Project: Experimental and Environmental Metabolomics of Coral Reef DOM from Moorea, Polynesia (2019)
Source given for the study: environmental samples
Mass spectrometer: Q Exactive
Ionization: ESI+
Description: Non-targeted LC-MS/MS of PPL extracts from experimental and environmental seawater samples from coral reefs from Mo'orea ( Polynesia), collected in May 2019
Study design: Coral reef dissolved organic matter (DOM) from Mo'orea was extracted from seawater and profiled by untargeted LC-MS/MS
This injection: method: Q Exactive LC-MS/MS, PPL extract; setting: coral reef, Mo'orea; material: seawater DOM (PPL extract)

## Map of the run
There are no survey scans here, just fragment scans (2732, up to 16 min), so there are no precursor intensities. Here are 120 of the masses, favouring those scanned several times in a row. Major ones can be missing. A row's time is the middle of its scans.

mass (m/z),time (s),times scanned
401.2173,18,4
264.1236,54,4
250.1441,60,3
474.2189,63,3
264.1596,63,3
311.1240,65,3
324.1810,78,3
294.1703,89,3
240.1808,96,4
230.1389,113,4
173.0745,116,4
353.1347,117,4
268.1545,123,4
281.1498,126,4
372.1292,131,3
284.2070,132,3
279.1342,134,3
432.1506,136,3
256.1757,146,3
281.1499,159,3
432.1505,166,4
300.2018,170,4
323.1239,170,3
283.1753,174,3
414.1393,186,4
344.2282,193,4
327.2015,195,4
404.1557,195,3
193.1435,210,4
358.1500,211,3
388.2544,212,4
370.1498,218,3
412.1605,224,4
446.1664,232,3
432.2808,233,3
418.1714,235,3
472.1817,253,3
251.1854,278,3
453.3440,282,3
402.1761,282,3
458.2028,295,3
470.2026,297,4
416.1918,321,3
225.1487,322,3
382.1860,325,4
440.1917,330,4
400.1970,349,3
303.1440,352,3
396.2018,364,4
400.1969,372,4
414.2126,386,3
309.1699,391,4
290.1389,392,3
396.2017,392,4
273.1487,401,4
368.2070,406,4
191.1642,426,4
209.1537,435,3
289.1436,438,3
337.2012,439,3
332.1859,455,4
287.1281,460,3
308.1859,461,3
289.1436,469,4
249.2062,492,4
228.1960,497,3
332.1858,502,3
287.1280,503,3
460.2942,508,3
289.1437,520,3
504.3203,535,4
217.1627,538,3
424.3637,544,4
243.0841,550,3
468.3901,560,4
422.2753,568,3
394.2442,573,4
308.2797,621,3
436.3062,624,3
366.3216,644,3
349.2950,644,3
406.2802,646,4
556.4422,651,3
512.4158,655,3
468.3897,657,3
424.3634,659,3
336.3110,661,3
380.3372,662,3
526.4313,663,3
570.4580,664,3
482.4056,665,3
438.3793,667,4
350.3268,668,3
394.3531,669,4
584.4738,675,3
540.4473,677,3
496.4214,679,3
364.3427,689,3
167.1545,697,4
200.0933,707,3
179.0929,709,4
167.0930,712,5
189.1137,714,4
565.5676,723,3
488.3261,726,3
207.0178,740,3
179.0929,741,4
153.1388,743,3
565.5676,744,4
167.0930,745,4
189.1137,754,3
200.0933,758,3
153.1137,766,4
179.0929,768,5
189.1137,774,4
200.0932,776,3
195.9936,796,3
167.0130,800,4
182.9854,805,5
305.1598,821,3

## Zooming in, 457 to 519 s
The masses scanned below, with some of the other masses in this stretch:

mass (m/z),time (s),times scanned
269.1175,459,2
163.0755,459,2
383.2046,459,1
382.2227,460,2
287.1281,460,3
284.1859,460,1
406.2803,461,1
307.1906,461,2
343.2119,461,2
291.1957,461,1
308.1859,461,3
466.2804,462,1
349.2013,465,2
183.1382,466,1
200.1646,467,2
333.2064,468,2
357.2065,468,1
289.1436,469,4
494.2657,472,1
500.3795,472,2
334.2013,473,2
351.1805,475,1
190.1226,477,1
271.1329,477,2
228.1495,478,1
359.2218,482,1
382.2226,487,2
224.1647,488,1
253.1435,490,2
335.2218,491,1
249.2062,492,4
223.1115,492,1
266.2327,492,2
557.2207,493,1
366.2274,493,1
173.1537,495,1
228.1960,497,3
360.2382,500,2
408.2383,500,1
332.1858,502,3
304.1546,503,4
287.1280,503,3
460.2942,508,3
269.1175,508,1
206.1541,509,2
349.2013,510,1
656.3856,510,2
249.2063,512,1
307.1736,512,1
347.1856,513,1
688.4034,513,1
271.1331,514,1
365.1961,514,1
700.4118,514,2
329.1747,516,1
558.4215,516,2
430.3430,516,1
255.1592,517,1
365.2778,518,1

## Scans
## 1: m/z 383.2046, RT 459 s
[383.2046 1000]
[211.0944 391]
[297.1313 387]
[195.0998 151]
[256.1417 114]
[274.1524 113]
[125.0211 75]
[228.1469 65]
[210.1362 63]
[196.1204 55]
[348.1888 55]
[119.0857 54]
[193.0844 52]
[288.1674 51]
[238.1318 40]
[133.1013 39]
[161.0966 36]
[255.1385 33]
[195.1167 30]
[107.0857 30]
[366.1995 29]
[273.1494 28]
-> Ion formula probably C18H32NaO7+. This ion alone may not settle the call.
Peak formulas, by exact mass: 107.0857 C8H11+ | 119.0857 C9H11+ | 125.0211 C4H6NaO3+ | 133.1013 C10H13+ | 161.0966 C11H13O+ | 193.0844 C9H14NaO3+ | 195.0998 C9H16NaO3+ | 195.1167 C15H15+ | 211.0944 C9H16NaO4+ | 255.1385 C17H19O2+ | 273.1494 C17H21O3+ | 297.1313 C13H22NaO6+ (C5H10O lost) | 383.2046 C18H32NaO7+ precursor

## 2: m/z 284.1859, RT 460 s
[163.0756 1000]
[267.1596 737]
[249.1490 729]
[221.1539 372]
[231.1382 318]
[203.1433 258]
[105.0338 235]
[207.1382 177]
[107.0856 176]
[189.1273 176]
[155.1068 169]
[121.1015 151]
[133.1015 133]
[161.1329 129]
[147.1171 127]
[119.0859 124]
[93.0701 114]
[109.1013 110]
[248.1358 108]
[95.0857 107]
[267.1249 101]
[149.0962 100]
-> Ion C15H26NO4+, likely [M+NH4]+ of C15H22O4; structure open.
Peak formulas, by exact mass: 93.0701 C7H9+ | 95.0857 C7H11+ | 105.0338 C7H5O+ | 107.0856 C8H11+ | 109.1013 C8H13+ | 119.0859 C9H11+ | 121.1015 C9H13+ | 133.1015 C10H13+ | 147.1171 C11H15+ | 149.0962 C10H13O+ | 155.1068 C9H15O2+ | 161.1329 C12H17+ | 189.1273 C13H17O+ | 203.1433 C14H19O+ | 207.1382 C13H19O2+ (C2H7NO2 lost) | 221.1539 C14H21O2+ (CH5NO2 lost) | 231.1382 C15H19O2+ (2 H2O + NH3 lost) | 249.1490 C15H21O3+ (H2O + NH3 lost) | 267.1596 C15H23O4+ (NH3 lost)

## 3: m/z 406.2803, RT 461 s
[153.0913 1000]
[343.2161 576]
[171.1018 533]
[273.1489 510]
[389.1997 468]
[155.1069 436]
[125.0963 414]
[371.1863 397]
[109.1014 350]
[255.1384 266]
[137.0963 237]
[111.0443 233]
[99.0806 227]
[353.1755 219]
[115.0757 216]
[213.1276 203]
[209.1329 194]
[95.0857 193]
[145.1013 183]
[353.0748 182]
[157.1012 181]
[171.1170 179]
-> Ion C20H40NO7+, likely [M+NH4]+ of C20H36O7; structure open.
Peak formulas, by exact mass: 95.0857 C7H11+ | 99.0806 C6H11O+ | 109.1014 C8H13+ | 111.0443 C6H7O2+ | 115.0757 C6H11O2+ | 125.0963 C8H13O+ | 137.0963 C9H13O+ | 145.1013 C11H13+ | 153.0913 C9H13O2+ | 155.1069 C9H15O2+ | 157.1012 C12H13+ | 171.1018 C9H15O3+ | 171.1170 C13H15+ | 209.1329 C16H17+ | 213.1276 C15H17O+

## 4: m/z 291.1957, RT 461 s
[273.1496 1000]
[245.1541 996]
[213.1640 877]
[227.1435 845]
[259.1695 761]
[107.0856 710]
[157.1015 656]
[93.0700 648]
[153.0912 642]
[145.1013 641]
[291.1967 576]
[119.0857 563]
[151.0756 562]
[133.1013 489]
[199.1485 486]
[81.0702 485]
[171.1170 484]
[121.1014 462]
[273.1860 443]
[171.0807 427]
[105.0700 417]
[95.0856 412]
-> Ion formula C18H27O3+; adduct and structure open.
Peak formulas, by exact mass: 81.0702 C6H9+ | 93.0700 C7H9+ | 95.0856 C7H11+ | 105.0700 C8H9+ | 107.0856 C8H11+ | 119.0857 C9H11+ | 121.1014 C9H13+ | 133.1013 C10H13+ | 145.1013 C11H13+ | 151.0756 C9H11O2+ | 153.0912 C9H13O2+ | 157.1015 C12H13+ | 171.1170 C13H15+ | 199.1485 C15H19+ (C3H8O3 lost) | 213.1640 C16H21+ (C2H6O3 lost) | 227.1435 C16H19O+ | 245.1541 C16H21O2+ (C2H6O lost) | 259.1695 C17H23O2+ (CH4O lost) | 273.1860 C18H25O2+ (H2O lost) | 291.1967 C18H27O3+ precursor

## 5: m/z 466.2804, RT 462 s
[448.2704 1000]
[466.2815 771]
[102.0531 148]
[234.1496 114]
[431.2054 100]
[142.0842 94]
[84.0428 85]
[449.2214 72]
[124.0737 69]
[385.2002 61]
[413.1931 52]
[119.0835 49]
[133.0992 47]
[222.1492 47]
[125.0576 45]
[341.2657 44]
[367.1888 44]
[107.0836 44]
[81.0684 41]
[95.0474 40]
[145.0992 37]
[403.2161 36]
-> Ion formula C25H40NO7+; adduct and structure open. This scan alone may not settle the call.
Peak formulas, by exact mass: 222.1492 C13H20NO2+ | 234.1496 C14H20NO2+ | 448.2704 C25H38NO6+ (H2O lost) | 466.2815 C25H40NO7+ precursor

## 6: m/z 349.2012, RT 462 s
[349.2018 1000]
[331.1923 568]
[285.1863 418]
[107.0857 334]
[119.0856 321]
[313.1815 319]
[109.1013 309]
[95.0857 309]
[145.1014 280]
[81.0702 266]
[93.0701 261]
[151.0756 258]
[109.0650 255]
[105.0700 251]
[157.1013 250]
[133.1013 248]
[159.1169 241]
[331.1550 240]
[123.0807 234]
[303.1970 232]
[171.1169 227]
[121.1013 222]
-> Ion C20H29O5+, likely [M+H]+ of C20H28O5; structure open.
Peak formulas, by exact mass: 81.0702 C6H9+ | 93.0701 C7H9+ | 95.0857 C7H11+ | 105.0700 C8H9+ | 107.0857 C8H11+ | 109.0650 C7H9O+ | 109.1013 C8H13+ | 119.0856 C9H11+ | 121.1013 C9H13+ | 123.0807 C8H11O+ | 133.1013 C10H13+ | 145.1014 C11H13+ | 151.0756 C9H11O2+ | 157.1013 C12H13+ | 159.1169 C12H15+ | 171.1169 C13H15+ | 349.2018 C20H29O5+ precursor

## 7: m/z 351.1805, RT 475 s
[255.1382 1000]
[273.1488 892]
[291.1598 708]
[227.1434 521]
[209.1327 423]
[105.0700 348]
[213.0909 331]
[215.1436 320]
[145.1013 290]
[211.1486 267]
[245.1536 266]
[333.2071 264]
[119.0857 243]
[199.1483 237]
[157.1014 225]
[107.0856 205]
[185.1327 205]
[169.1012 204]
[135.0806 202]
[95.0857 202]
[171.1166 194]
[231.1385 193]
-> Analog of Chamissonolide (C=C1C(=O)OC2CC(C)C3C(OC(C)=O)CC(O)C3(C)C(O)C12); mass difference +26.0157, +C2H2. 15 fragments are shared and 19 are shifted. That gives C19H26O6 ([M+H]+). The link is tentative.
Peak formulas, by exact mass: 95.0857 C7H11+ | 105.0700 C8H9+ | 107.0856 C8H11+ | 119.0857 C9H11+ | 135.0806 C9H11O+ | 145.1013 C11H13+ | 157.1014 C12H13+ | 169.1012 C13H13+ | 171.1166 C13H15+ | 185.1327 C14H17+ | 199.1483 C15H19+ | 209.1327 C16H17+ | 211.1486 C16H19+ | 227.1434 C16H19O+ | 231.1385 C15H19O2+ | 245.1536 C16H21O2+ | 255.1382 C17H19O2+ | 273.1488 C17H21O3+ (C2H6O3 lost) | 291.1598 C17H23O4+ (C2H4O2 lost)

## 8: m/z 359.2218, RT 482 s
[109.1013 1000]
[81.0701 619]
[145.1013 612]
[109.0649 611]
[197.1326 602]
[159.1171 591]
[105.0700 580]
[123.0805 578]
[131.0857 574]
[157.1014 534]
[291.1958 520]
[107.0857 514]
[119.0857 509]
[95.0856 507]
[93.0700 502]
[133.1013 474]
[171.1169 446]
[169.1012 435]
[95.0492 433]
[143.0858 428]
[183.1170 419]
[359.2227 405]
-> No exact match. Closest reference: Iloprost, CC#CCC(C)C(O)C=CC1C(O)CC2CC(=CCCCC(=O)O)CC21 ([M+H-H2O]+ 343.2268), shifted by +15.9949 (+O). (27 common, 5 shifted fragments) Ion formula C22H31O4+. The link is tentative.
Peak formulas, by exact mass: 81.0701 C6H9+ | 93.0700 C7H9+ | 95.0492 C6H7O+ | 95.0856 C7H11+ | 105.0700 C8H9+ | 107.0857 C8H11+ | 109.0649 C7H9O+ | 109.1013 C8H13+ | 119.0857 C9H11+ | 123.0805 C8H11O+ | 131.0857 C10H11+ | 133.1013 C10H13+ | 143.0858 C11H11+ | 145.1013 C11H13+ | 157.1014 C12H13+ | 159.1171 C12H15+ | 169.1012 C13H13+ | 171.1169 C13H15+ | 183.1170 C14H15+ | 197.1326 C15H17+ | 359.2227 C22H31O4+ precursor

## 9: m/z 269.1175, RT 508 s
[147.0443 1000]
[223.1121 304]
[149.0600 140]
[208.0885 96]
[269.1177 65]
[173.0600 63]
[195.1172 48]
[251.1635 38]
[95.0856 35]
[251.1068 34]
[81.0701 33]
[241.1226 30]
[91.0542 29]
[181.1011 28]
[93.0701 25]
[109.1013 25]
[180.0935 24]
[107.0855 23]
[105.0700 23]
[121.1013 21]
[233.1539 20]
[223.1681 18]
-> Ion formula C17H17O3+; adduct and structure open.
Peak formulas, by exact mass: 147.0443 C9H7O2+ | 149.0600 C9H9O2+ | 173.0600 C11H9O2+ (C6H8O lost) | 195.1172 C15H15+ (C2H2O3 lost) | 223.1121 C16H15O+ (CH2O2 lost) | 269.1177 C17H17O3+ precursor

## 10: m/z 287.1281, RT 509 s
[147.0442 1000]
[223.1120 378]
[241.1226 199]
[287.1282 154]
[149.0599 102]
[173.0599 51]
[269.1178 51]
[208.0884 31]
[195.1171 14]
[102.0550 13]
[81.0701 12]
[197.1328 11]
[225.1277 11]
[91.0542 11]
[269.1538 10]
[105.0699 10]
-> Ion formula C17H19O4+; adduct and structure open.
Peak formulas, by exact mass: 147.0442 C9H7O2+ | 149.0599 C9H9O2+ | 173.0599 C11H9O2+ | 223.1120 C16H15O+ (CH2O2 + H2O lost) | 241.1226 C16H17O2+ (CH2O2 lost) | 269.1178 C17H17O3+ (H2O lost) | 287.1282 C17H19O4+ precursor

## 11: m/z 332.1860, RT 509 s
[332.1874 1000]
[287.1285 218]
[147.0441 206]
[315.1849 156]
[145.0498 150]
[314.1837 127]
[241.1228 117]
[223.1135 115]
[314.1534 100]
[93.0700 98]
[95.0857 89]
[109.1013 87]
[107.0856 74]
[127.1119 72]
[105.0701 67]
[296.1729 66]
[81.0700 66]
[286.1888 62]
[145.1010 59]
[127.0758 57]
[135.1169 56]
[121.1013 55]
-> Ion formula C19H26NO4+; adduct and structure open.
Peak formulas, by exact mass: 81.0700 C6H9+ | 93.0700 C7H9+ | 95.0857 C7H11+ | 105.0701 C8H9+ | 107.0856 C8H11+ | 109.1013 C8H13+ | 121.1013 C9H13+ | 127.0758 C7H11O2+ | 127.1119 C8H15O+ | 135.1169 C10H15+ | 145.0498 C6H9O4+ | 145.1010 C11H13+ | 147.0441 C9H7O2+ | 241.1228 C16H17O2+ (C3H9NO2 lost) | 287.1285 C17H19O4+ (C2H7N lost) | 332.1874 C19H26NO4+ precursor

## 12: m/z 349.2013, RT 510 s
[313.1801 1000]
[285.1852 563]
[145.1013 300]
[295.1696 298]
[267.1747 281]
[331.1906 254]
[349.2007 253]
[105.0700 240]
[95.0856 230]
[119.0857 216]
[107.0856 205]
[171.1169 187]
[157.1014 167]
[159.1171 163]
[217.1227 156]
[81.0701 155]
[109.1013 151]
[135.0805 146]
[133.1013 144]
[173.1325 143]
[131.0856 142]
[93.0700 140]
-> Ion C20H29O5+, likely [M+H]+ of C20H28O5; structure open.
Peak formulas, by exact mass: 81.0701 C6H9+ | 93.0700 C7H9+ | 95.0856 C7H11+ | 105.0700 C8H9+ | 107.0856 C8H11+ | 109.1013 C8H13+ | 119.0857 C9H11+ | 131.0856 C10H11+ | 133.1013 C10H13+ | 135.0805 C9H11O+ | 145.1013 C11H13+ | 157.1014 C12H13+ | 159.1171 C12H15+ | 171.1169 C13H15+ | 173.1325 C13H17+ | 217.1227 C14H17O2+ | 267.1747 C19H23O+ | 285.1852 C19H25O2+ (CH2O2 + H2O lost) | 295.1696 C20H23O2+ (3 H2O lost) | 313.1801 C20H25O3+ (2 H2O lost) | 331.1906 C20H27O4+ (H2O lost) | 349.2007 C20H29O5+ precursor

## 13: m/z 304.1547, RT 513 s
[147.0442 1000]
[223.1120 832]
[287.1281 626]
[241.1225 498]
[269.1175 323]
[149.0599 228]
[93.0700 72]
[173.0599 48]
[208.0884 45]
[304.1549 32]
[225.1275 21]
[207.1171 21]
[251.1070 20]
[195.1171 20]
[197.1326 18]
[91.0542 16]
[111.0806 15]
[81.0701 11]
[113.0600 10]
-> Ion C17H22NO4+, likely [M+NH4]+ of C17H18O4; structure open.
Peak formulas, by exact mass: 93.0700 C7H9+ | 147.0442 C9H7O2+ | 149.0599 C9H9O2+ | 173.0599 C11H9O2+ | 223.1120 C16H15O+ | 241.1225 C16H17O2+ (CH5NO2 lost) | 269.1175 C17H17O3+ (H2O + NH3 lost) | 287.1281 C17H19O4+ (NH3 lost) | 304.1549 C17H22NO4+ precursor

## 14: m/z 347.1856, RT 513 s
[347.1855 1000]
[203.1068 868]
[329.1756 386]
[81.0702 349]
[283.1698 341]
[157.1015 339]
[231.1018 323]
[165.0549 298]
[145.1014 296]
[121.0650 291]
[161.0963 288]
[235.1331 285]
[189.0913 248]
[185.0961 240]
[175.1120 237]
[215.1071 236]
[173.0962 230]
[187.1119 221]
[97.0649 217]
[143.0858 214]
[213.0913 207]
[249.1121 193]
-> Ion formula C20H27O5+; adduct and structure open.
Peak formulas, by exact mass: 81.0702 C6H9+ | 97.0649 C6H9O+ | 121.0650 C8H9O+ | 143.0858 C11H11+ | 145.1014 C11H13+ | 157.1015 C12H13+ | 161.0963 C11H13O+ | 165.0549 C9H9O3+ | 173.0962 C12H13O+ | 175.1120 C12H15O+ | 185.0961 C13H13O+ | 187.1119 C13H15O+ | 189.0913 C12H13O2+ | 203.1068 C13H15O2+ | 213.0913 C14H13O2+ | 215.1071 C14H15O2+ | 231.1018 C14H15O3+ | 235.1331 C14H19O3+ | 249.1121 C14H17O4+ (C6H10O lost) | 283.1698 C19H23O2+ (CH2O2 + H2O lost) | 329.1756 C20H25O4+ (H2O lost) | 347.1855 C20H27O5+ precursor

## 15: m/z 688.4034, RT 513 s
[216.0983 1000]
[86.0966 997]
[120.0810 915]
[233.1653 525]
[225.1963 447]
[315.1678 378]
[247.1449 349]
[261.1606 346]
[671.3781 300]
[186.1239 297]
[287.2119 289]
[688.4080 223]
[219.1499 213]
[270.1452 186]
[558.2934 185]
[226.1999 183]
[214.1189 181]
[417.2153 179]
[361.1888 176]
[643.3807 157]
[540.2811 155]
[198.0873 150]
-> Ion C34H54N7O8+, likely [M+H]+ of C34H53N7O8; structure open. Class: Carboxylic acids and derivatives.
Peak formulas, by exact mass: 86.0966 C5H12N+ | 120.0810 C8H10N+ | 186.1239 C8H16N3O2+ | 198.0873 C8H12N3O3+ | 214.1189 C9H16N3O3+ | 216.0983 C8H14N3O4+ | 219.1499 C13H19N2O+ | 225.1963 C13H25N2O+ | 233.1653 C14H21N2O+ | 247.1449 C14H19N2O2+ | 261.1606 C15H21N2O2+ | 270.1452 C12H20N3O4+ | 287.2119 C18H27N2O+ | 315.1678 C15H25NO6+• | 361.1888 C20H27NO5+• | 417.2153 C23H31NO6+• | 540.2811 C28H38N5O6+ | 558.2934 C28H40N5O7+ | 643.3807 C33H51N6O7+ (CH3NO lost) | 671.3781 C34H51N6O8+ (NH3 lost) | 688.4080 C34H54N7O8+ precursor

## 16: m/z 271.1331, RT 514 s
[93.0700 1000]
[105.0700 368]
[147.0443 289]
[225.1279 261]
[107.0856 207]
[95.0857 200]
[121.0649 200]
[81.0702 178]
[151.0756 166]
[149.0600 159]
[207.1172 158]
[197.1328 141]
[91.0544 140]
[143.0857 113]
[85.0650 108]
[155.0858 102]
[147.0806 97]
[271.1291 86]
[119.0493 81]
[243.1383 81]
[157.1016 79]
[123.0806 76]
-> Ion formula C17H19O3+; adduct and structure open.
Peak formulas, by exact mass: 81.0702 C6H9+ | 85.0650 C5H9O+ | 91.0544 C7H7+ | 93.0700 C7H9+ | 95.0857 C7H11+ | 105.0700 C8H9+ | 107.0856 C8H11+ | 119.0493 C8H7O+ | 121.0649 C8H9O+ | 123.0806 C8H11O+ | 143.0857 C11H11+ | 147.0443 C9H7O2+ | 147.0806 C10H11O+ | 149.0600 C9H9O2+ | 151.0756 C9H11O2+ | 155.0858 C12H11+ | 157.1016 C12H13+ | 197.1328 C15H17+ (C2H2O3 lost) | 207.1172 C16H15+ (CH2O2 + H2O lost) | 225.1279 C16H17O+ (CH2O2 lost) | 243.1383 C16H19O2+ (CO lost)

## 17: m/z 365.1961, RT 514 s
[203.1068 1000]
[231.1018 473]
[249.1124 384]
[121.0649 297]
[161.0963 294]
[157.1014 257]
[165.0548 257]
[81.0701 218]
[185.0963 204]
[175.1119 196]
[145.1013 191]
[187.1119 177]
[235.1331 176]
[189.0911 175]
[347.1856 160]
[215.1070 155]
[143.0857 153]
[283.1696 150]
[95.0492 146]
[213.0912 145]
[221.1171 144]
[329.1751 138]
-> Ion C20H29O6+, likely [M+H]+ of C20H28O6; structure open.
Peak formulas, by exact mass: 81.0701 C6H9+ | 95.0492 C6H7O+ | 121.0649 C8H9O+ | 143.0857 C11H11+ | 145.1013 C11H13+ | 157.1014 C12H13+ | 161.0963 C11H13O+ | 165.0548 C9H9O3+ | 175.1119 C12H15O+ | 185.0963 C13H13O+ | 187.1119 C13H15O+ | 189.0911 C12H13O2+ | 203.1068 C13H15O2+ | 215.1070 C14H15O2+ | 221.1171 C13H17O3+ | 231.1018 C14H15O3+ | 235.1331 C14H19O3+ | 249.1124 C14H17O4+ | 283.1696 C19H23O2+ | 329.1751 C20H25O4+ (2 H2O lost) | 347.1856 C20H27O5+ (H2O lost)

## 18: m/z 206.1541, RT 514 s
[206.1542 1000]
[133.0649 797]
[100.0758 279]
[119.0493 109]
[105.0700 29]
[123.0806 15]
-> Ion formula C13H20NO+; adduct and structure open. Class: Benzene and substituted derivatives.
Peak formulas, by exact mass: 100.0758 C5H10NO+ | 119.0493 C8H7O+ (C5H13N lost) | 133.0649 C9H9O+ (C4H11N lost) | 206.1542 C13H20NO+ precursor

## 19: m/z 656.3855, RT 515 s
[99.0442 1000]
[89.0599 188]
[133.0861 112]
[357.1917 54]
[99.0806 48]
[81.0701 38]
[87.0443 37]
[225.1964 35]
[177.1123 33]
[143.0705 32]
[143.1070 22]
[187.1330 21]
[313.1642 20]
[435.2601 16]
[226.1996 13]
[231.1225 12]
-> Ion C30H58NO14+, likely [M+NH4]+ of C30H54O14; structure open. Class: Carboxylic acids and derivatives.
Peak formulas, by exact mass: 89.0599 C4H9O2+ | 99.0442 C5H7O2+ | 99.0806 C6H11O+ | 133.0861 C6H13O3+ | 357.1917 C18H29O7+

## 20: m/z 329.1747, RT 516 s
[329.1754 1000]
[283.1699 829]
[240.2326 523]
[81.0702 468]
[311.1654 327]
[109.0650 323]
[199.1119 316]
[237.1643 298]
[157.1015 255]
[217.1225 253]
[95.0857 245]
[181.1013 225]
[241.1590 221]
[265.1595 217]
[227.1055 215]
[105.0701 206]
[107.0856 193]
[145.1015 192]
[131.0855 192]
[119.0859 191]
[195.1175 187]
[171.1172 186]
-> Comes out with scan 17, and the two masses fit one molecule, C20H28O6, as [M+H]+ there and [M+H-2H2O]+ here. So this ion is probably C20H25O4+.
Peak formulas, by exact mass: 81.0702 C6H9+ | 95.0857 C7H11+ | 105.0701 C8H9+ | 107.0856 C8H11+ | 109.0650 C7H9O+ | 119.0859 C9H11+ | 131.0855 C10H11+ | 145.1015 C11H13+ | 157.1015 C12H13+ | 171.1172 C13H15+ | 181.1013 C14H13+ | 195.1175 C15H15+ | 199.1119 C14H15O+ | 217.1225 C14H17O2+ | 237.1643 C18H21+ (C2H4O4 lost) | 241.1590 C17H21O+ (C3H4O3 lost) | 265.1595 C19H21O+ (CH2O2 + H2O lost) | 283.1699 C19H23O2+ (CH2O2 lost) | 311.1654 C20H23O3+ (H2O lost) | 329.1754 C20H25O4+ precursor

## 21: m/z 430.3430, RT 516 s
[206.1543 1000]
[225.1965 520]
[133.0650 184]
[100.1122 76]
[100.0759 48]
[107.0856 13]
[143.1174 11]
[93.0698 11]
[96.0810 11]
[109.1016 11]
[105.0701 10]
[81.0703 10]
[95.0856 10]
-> Ion formula probably C26H44N3O2+.
Peak formulas, by exact mass: 100.0759 C5H10NO+ | 100.1122 C6H14N+ | 133.0650 C9H9O+ | 206.1543 C13H20NO+ | 225.1965 C13H25N2O+

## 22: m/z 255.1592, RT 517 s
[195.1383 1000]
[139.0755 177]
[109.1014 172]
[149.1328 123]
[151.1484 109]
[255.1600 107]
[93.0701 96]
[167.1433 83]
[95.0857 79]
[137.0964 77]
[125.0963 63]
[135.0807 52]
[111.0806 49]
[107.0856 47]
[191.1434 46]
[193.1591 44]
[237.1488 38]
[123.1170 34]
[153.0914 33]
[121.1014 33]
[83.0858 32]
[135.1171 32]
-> Ion formula C14H23O4+; adduct and structure open.
Peak formulas, by exact mass: 93.0701 C7H9+ | 95.0857 C7H11+ | 107.0856 C8H11+ | 109.1014 C8H13+ | 111.0806 C7H11O+ | 125.0963 C8H13O+ | 135.0807 C9H11O+ | 137.0964 C9H13O+ | 139.0755 C8H11O2+ | 149.1328 C11H17+ | 151.1484 C11H19+ | 167.1433 C11H19O+ (C3H4O3 lost) | 191.1434 C13H19O+ (CH2O2 + H2O lost) | 193.1591 C13H21O+ (CH2O3 lost) | 195.1383 C12H19O2+ (C2H4O2 lost) | 255.1600 C14H23O4+ precursor

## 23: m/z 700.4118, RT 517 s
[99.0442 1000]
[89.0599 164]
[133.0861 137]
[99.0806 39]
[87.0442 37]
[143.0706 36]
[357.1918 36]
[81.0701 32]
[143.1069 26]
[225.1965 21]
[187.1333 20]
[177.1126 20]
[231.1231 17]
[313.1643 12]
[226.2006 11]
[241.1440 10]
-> Ion C32H62NO15+, likely [M+NH4]+ of C32H58O15; structure open. Class: Carboxylic acids and derivatives.
Peak formulas, by exact mass: 89.0599 C4H9O2+ | 99.0442 C5H7O2+ | 133.0861 C6H13O3+

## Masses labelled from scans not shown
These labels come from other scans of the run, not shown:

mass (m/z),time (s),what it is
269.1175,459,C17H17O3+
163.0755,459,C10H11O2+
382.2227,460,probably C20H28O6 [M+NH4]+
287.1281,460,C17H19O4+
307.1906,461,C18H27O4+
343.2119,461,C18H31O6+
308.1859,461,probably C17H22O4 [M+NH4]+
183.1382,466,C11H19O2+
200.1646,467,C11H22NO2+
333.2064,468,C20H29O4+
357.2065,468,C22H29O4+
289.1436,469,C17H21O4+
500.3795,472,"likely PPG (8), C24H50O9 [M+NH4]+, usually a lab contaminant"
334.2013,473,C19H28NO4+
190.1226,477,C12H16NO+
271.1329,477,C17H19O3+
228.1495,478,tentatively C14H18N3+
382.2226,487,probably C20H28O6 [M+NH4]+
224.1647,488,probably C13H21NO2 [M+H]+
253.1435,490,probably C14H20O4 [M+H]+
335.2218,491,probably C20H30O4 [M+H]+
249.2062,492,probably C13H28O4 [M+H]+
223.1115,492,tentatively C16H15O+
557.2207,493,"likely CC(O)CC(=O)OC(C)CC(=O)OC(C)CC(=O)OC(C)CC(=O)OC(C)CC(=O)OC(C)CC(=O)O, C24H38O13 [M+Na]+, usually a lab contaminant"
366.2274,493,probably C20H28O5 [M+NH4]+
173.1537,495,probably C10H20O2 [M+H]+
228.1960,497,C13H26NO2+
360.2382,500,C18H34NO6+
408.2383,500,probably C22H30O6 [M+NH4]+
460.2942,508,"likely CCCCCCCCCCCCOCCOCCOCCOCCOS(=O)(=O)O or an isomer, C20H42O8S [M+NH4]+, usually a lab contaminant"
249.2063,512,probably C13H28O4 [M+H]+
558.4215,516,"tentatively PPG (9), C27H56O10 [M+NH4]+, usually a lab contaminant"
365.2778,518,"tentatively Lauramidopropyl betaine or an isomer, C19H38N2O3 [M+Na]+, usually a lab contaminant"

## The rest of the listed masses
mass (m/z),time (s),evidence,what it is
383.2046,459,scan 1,tentatively C18H32NaO7+
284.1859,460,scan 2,probably C15H22O4 [M+NH4]+
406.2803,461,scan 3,probably C20H36O7 [M+NH4]+
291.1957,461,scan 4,C18H27O3+
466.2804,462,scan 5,probably C25H40NO7+
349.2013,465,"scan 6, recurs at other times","probably C20H28O5 [M+H]+ (perhaps background, or a peak's tail)"
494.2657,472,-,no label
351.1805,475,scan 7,probably C19H26O6 [M+H]+
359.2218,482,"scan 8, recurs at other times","C22H31O4+ (perhaps background, or a peak's tail)"
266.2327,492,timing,probably [M+NH4]+ of the molecule that gives 249.2062 (C13H28O4)
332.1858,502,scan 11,C19H26NO4+
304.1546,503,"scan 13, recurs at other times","probably C17H18O4 [M+NH4]+ (perhaps background, or a peak's tail)"
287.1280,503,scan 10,C17H19O4+
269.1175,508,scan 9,C17H17O3+
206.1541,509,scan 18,C13H20NO+
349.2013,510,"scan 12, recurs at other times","probably C20H28O5 [M+H]+ (perhaps background, or a peak's tail)"
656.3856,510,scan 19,probably C30H54O14 [M+NH4]+
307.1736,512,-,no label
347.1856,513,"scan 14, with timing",probably [M+H-H2O]+ of the molecule that gives 365.1961 (C20H28O6)
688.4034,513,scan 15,probably C34H53N7O8 [M+H]+
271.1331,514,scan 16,C17H19O3+
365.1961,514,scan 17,probably C20H28O6 [M+H]+
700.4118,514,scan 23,probably C32H58O15 [M+NH4]+
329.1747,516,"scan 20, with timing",probably [M+H-2H2O]+ of the molecule that gives 365.1961 (C20H28O6)
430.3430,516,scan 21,tentatively C26H44N3O2+
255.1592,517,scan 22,C14H23O4+

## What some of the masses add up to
- At 492 s, 2 masses probably come from one molecule, C13H28O4: 249.2062 [M+H]+ and 266.2327 [M+NH4]+.
- At 514 s, 3 masses probably come from one molecule, C20H28O6: 365.1961 [M+H]+, 347.1856 [M+H-H2O]+ and 329.1747 [M+H-2H2O]+.